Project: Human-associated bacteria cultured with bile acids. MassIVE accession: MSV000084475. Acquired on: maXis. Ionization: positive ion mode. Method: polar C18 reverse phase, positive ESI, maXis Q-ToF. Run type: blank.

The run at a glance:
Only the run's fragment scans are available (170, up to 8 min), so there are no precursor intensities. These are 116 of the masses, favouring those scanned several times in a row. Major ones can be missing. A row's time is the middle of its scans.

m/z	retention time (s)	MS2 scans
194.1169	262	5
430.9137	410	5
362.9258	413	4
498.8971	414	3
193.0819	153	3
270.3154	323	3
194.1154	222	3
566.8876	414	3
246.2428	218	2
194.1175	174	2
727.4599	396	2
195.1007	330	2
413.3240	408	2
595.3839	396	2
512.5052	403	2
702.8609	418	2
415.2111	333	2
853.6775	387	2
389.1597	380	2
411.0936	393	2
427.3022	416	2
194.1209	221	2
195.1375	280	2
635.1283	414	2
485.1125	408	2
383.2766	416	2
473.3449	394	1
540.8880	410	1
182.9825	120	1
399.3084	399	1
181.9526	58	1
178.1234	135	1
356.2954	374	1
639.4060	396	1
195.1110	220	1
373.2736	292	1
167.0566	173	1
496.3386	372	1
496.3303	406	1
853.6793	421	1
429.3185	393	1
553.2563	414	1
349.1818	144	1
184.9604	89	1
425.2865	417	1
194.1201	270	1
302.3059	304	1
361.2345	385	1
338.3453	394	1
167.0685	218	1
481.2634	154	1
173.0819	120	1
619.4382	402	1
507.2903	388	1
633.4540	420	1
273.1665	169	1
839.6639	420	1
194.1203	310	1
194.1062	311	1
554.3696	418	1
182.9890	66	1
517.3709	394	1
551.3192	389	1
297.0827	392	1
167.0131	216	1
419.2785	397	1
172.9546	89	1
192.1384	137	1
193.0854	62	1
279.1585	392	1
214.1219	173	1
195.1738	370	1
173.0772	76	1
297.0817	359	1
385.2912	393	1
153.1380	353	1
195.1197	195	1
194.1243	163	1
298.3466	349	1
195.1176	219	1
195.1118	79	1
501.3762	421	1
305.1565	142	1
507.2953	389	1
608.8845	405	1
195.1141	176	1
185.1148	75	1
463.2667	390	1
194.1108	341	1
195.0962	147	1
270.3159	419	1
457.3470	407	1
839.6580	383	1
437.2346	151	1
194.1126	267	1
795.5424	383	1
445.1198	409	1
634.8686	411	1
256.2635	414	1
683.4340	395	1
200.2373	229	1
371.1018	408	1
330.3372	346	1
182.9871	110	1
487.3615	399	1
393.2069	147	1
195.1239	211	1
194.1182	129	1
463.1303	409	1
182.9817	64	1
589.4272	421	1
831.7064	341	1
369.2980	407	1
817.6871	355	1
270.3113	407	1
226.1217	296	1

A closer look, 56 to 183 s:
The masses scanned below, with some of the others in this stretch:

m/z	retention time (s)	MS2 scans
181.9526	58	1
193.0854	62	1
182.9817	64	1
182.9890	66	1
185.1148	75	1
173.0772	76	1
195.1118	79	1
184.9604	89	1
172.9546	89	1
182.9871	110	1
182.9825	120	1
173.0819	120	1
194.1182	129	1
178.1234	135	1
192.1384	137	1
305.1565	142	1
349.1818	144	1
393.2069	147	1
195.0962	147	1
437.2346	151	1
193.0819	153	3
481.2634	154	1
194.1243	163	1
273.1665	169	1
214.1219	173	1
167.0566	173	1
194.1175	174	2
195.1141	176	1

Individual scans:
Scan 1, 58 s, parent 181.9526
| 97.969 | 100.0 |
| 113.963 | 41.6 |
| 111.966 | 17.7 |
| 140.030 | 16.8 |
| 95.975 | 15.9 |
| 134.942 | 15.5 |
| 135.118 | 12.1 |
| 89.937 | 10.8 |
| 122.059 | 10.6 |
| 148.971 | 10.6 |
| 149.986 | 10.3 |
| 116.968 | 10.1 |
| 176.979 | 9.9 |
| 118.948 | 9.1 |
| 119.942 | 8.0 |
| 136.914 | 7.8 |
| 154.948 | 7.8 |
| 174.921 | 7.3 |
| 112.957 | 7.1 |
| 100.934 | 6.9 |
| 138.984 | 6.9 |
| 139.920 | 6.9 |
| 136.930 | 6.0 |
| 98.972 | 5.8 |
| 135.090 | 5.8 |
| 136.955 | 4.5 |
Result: Reads as inorganic or metal-containing ion.

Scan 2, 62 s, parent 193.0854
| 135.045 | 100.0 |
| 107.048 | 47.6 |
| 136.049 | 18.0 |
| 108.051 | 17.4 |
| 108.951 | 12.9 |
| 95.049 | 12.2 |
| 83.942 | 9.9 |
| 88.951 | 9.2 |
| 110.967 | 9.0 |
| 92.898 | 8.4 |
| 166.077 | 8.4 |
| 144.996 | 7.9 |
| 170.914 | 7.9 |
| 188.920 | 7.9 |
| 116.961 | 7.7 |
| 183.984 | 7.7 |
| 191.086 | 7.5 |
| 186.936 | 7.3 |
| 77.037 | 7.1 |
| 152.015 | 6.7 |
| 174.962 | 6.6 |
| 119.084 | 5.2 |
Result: Tentative composition C11H13O3+. This spectrum alone may not be enough to confirm it.
Candidates for C11H12O3 [M+H]+, with the chance of each: 17% Piperonyl acetone, CC(=O)CCc1ccc2c(c1)OCO2 | 5% 2,2-dimethyl-4H-1,3-benzodioxine-6-carbaldehyde, CC1(C)OCc2cc(C=O)ccc2O1 | 78% something else
Assigned peaks: 95.049 = C6H7O+ (C5H6O2 lost) | 107.048 = C7H7O+ (C4H6O2 lost) | 135.045 = C8H7O2+ (C3H6O lost)

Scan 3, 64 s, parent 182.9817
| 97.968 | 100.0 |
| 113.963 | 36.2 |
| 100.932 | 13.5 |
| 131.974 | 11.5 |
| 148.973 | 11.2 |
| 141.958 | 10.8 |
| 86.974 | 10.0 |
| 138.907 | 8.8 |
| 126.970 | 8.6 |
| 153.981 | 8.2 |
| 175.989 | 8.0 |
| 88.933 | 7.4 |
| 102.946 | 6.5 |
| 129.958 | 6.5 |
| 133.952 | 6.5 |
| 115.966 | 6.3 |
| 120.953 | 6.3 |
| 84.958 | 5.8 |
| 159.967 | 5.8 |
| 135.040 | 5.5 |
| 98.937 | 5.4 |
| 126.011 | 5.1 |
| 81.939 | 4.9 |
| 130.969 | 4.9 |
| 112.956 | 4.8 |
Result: Reads as inorganic or metal-containing ion.

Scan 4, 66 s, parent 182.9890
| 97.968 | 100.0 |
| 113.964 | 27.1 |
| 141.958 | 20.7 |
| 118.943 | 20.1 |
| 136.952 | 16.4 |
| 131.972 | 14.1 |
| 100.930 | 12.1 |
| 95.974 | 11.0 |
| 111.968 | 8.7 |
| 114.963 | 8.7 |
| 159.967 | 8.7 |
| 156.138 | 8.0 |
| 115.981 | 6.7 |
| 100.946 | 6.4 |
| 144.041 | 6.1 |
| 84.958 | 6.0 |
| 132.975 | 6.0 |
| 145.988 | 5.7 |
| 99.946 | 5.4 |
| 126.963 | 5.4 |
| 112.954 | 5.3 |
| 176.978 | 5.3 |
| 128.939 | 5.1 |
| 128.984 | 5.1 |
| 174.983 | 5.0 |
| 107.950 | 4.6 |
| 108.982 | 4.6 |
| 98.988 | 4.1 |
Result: Reads as inorganic or metal-containing ion.

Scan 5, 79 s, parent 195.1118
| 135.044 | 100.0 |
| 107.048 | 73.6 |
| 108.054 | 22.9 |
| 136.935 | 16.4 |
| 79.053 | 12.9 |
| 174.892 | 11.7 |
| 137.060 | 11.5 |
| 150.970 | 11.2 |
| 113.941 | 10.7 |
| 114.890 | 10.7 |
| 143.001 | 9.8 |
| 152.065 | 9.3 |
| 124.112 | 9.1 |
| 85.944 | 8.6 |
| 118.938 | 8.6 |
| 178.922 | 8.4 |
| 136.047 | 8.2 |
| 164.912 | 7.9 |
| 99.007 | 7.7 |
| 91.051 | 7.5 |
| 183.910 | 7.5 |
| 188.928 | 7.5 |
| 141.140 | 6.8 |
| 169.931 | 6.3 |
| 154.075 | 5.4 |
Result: Ion formula C10H15N2O2+; adduct and structure open. A better scan would help confirm this.
Candidates for C10H14N2O2 [M+H]+, with the chance of each: 5% 2-aminoethyl 4-(aminomethyl)benzoate, NCCOC(=O)c1ccc(CN)cc1 | 3% N-(2-aminoethyl)-2-(4-hydroxyphenyl)acetamide, NCCNC(=O)Cc1ccc(O)cc1 | 3% 4-[(2-aminoethylamino)methyl]benzoic acid, NCCNCc1ccc(C(=O)O)cc1 | 89% something else
Assigned peaks: 91.051 = C2H7N2O2+ (C8H8 lost) | 107.048 = C7H7O+ (C3H8N2O lost) | 124.112 = C8H14N+ (C2HNO2 lost) | 135.044 = C8H7O2+ (C2H8N2 lost) | 137.060 = C8H9O2+ (C2H6N2 lost)

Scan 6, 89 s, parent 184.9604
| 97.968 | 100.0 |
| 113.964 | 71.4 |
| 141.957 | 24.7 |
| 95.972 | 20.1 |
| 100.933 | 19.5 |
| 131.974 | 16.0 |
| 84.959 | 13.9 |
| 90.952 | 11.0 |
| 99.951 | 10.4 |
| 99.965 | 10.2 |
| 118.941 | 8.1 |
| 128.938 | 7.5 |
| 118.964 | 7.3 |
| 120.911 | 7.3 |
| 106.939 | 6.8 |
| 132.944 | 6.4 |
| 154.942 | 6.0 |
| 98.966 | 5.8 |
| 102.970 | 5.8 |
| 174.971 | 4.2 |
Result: Reads as inorganic or metal-containing ion.

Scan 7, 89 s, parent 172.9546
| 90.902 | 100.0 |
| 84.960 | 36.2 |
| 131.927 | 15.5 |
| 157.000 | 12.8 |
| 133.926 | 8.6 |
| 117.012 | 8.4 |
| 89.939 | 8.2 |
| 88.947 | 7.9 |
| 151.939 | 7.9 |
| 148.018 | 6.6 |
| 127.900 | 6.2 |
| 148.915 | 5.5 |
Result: Reads as inorganic or metal-containing ion.

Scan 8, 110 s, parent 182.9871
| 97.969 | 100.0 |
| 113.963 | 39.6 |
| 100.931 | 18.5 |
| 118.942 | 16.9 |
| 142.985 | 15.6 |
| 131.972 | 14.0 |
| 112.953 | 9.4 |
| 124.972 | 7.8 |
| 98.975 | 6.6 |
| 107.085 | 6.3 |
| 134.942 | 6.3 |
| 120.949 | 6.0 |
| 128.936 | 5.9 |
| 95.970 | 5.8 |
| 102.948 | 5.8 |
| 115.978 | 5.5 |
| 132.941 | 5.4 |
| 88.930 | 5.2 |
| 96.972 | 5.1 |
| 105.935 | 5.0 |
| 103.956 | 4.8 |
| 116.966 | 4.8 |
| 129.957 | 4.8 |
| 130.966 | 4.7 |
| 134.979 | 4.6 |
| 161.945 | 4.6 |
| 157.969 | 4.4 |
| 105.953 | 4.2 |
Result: Reads as inorganic or metal-containing ion.

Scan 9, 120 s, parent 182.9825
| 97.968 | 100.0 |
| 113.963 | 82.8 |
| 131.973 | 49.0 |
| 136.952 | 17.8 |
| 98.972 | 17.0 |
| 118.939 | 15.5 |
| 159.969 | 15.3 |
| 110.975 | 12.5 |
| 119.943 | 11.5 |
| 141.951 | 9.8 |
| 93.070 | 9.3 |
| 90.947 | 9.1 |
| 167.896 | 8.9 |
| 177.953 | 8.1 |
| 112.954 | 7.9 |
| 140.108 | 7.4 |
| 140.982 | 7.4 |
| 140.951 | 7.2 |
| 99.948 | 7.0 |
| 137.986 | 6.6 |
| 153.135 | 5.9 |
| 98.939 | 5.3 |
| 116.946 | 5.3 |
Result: Reads as inorganic or metal-containing ion.

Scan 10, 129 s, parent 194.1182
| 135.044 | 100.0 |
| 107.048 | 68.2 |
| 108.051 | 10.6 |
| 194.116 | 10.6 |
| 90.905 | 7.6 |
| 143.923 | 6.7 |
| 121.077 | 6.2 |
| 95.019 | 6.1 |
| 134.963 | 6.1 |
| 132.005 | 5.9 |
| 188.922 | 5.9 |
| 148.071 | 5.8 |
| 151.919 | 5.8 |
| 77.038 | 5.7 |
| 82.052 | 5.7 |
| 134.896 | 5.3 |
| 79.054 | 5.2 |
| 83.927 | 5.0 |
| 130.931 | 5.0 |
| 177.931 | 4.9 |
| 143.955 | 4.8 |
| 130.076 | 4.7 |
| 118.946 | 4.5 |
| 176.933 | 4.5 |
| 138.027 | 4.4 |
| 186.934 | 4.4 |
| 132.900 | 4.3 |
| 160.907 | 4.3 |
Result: Tentative composition C11H16NO2+. A better scan would help confirm this.
Assigned peaks: 77.038 = C6H5+ (C5H11NO2 lost) | 79.054 = C6H7+ (C5H9NO2 lost) | 135.044 = C8H7O2+ (C3H9N lost) | 194.116 = C11H16NO2+ precursor

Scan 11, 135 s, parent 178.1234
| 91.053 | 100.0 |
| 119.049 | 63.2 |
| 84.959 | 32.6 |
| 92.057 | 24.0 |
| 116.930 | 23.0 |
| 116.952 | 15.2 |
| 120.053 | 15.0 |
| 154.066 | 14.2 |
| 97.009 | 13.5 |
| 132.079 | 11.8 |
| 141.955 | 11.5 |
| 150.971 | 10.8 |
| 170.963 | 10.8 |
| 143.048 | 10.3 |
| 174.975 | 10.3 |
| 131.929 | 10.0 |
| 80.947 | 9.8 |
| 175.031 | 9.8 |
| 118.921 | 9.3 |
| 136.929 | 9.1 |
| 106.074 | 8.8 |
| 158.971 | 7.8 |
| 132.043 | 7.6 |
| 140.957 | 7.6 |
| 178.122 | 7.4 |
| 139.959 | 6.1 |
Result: Ion formula C11H16NO+; adduct and structure open. A better scan would help confirm this. Much of the strong signal is not assigned to this ion.

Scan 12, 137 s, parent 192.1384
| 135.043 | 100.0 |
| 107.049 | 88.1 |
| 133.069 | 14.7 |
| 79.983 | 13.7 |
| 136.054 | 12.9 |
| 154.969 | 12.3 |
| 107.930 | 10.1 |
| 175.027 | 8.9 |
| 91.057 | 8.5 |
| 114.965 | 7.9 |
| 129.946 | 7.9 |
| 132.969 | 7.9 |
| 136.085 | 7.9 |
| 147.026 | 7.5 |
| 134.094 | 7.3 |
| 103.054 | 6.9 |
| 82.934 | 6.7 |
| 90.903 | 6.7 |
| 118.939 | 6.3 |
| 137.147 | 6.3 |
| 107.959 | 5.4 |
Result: Ion formula C12H18NO+; adduct and structure open. A better scan would help confirm this. Much of the strong signal is not assigned to this ion.

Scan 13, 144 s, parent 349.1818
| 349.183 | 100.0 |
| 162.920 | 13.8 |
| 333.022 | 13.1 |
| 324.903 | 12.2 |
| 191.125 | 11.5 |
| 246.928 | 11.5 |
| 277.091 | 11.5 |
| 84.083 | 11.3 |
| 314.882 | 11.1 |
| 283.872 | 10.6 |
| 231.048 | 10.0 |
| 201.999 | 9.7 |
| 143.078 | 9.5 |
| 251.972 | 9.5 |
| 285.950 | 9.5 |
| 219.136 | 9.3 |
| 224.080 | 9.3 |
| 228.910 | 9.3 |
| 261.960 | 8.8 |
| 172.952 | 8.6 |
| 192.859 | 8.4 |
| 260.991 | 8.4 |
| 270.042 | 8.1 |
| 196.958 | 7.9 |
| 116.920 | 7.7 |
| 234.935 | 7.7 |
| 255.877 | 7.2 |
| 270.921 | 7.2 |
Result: Tentative composition C18H23F2N4O+. A better scan would help confirm this.

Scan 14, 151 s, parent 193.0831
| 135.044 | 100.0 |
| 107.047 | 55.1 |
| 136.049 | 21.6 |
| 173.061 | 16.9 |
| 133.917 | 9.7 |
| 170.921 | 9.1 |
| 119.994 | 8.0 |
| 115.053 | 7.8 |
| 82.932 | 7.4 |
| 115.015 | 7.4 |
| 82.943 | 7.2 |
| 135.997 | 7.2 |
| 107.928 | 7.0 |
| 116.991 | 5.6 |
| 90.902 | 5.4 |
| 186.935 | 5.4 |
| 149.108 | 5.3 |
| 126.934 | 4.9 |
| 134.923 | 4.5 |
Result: Tentative composition C9H14NaO3+. A better scan would help confirm this.

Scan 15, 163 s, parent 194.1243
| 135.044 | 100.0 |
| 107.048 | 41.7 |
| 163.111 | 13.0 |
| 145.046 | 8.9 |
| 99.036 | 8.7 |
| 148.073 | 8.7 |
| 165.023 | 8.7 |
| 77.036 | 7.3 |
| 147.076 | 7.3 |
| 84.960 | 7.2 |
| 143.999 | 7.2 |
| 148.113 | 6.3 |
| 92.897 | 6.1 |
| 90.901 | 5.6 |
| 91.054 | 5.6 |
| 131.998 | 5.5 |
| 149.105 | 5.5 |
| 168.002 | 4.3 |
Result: Small ions: 147.076 C5H11N2O3+.

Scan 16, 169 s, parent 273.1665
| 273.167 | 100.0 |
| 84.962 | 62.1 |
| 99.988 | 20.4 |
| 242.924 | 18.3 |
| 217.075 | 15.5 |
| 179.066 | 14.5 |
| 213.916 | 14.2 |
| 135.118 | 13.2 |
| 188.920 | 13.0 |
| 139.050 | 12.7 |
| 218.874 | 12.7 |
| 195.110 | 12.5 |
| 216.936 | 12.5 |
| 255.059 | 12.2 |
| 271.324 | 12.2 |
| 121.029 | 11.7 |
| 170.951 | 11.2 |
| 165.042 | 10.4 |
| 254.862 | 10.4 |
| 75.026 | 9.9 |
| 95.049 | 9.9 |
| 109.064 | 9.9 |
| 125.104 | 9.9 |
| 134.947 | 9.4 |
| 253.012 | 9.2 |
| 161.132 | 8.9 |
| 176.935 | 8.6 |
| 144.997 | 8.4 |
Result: Small ions: 161.132 C12H17+.

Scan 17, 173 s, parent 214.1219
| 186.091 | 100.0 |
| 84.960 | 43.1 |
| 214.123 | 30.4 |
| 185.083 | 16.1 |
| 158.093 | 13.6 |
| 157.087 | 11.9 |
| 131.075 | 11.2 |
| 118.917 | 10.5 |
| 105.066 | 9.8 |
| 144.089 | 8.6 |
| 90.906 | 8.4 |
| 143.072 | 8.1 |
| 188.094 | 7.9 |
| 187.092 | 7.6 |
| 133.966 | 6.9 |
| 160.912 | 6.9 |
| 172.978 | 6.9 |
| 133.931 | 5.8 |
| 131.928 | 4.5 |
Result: Likely formula C14H15NO ([M+H]+, ion C14H16NO+). A better scan would help confirm this.
Assigned peaks: 185.083 = C12H11NO+• | 186.091 = C12H12NO+ (C2H4 lost) | 214.123 = C14H16NO+ precursor

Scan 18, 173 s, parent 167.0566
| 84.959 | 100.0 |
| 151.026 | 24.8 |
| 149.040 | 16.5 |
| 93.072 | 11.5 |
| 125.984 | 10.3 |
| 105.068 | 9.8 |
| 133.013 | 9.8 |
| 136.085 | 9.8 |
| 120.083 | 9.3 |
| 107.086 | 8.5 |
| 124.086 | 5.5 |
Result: Tentative composition C6H15OS2+. This ion alone may not settle the call. Much of the strong signal is not assigned to this ion.

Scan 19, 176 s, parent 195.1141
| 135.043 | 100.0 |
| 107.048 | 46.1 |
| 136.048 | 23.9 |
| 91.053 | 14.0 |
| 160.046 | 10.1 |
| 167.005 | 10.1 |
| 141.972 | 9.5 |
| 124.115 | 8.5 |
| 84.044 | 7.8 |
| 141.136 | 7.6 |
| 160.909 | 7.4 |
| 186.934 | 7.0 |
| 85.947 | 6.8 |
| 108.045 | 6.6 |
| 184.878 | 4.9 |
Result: Ion formula C10H15N2O2+; adduct and structure open. A better scan would help confirm this.

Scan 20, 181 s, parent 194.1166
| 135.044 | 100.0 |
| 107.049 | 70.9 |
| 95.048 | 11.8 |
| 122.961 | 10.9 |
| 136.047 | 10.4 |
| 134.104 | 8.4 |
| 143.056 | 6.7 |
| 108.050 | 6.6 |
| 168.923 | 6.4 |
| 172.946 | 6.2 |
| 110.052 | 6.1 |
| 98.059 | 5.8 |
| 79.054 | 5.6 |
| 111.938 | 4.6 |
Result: Ion formula C11H16NO2+; adduct and structure open. A better scan would help confirm this.
Assigned peaks: 79.054 = C6H7+ (C5H9NO2 lost) | 98.059 = C5H8NO+ (C6H8O lost) | 107.049 = C7H7O+ (C4H9NO lost) | 135.044 = C8H7O2+ (C3H9N lost)

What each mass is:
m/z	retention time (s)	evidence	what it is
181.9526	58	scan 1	probably an inorganic or metal-containing ion
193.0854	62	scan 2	tentatively C11H13O3+
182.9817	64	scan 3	probably an inorganic or metal-containing ion
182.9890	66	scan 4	probably an inorganic or metal-containing ion
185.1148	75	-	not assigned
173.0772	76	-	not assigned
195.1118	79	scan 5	probably C10H15N2O2+
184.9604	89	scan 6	probably an inorganic or metal-containing ion
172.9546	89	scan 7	probably an inorganic or metal-containing ion
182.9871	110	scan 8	probably an inorganic or metal-containing ion
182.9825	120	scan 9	probably an inorganic or metal-containing ion
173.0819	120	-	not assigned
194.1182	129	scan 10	tentatively C11H16NO2+
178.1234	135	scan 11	probably C11H16NO+ (the spectrum may be mixed)
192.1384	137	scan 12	probably C12H18NO+ (the spectrum may be mixed)
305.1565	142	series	likely a PEG-type polymer or detergent, in a series with steps of C2H4O
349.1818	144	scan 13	tentatively C18H23F2N4O+
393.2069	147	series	likely a PEG-type polymer or detergent, in a series with steps of C2H4O
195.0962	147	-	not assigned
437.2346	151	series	likely a PEG-type polymer or detergent, in a series with steps of C2H4O
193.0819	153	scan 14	tentatively C9H14NaO3+
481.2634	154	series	likely a PEG-type polymer or detergent, in a series with steps of C2H4O
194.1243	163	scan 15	not assigned
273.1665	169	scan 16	not assigned
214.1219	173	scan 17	probably C14H15NO [M+H]+
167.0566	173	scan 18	tentatively C6H15OS2+ (the spectrum may be mixed)
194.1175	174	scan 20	probably C11H16NO2+
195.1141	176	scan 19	probably C10H15N2O2+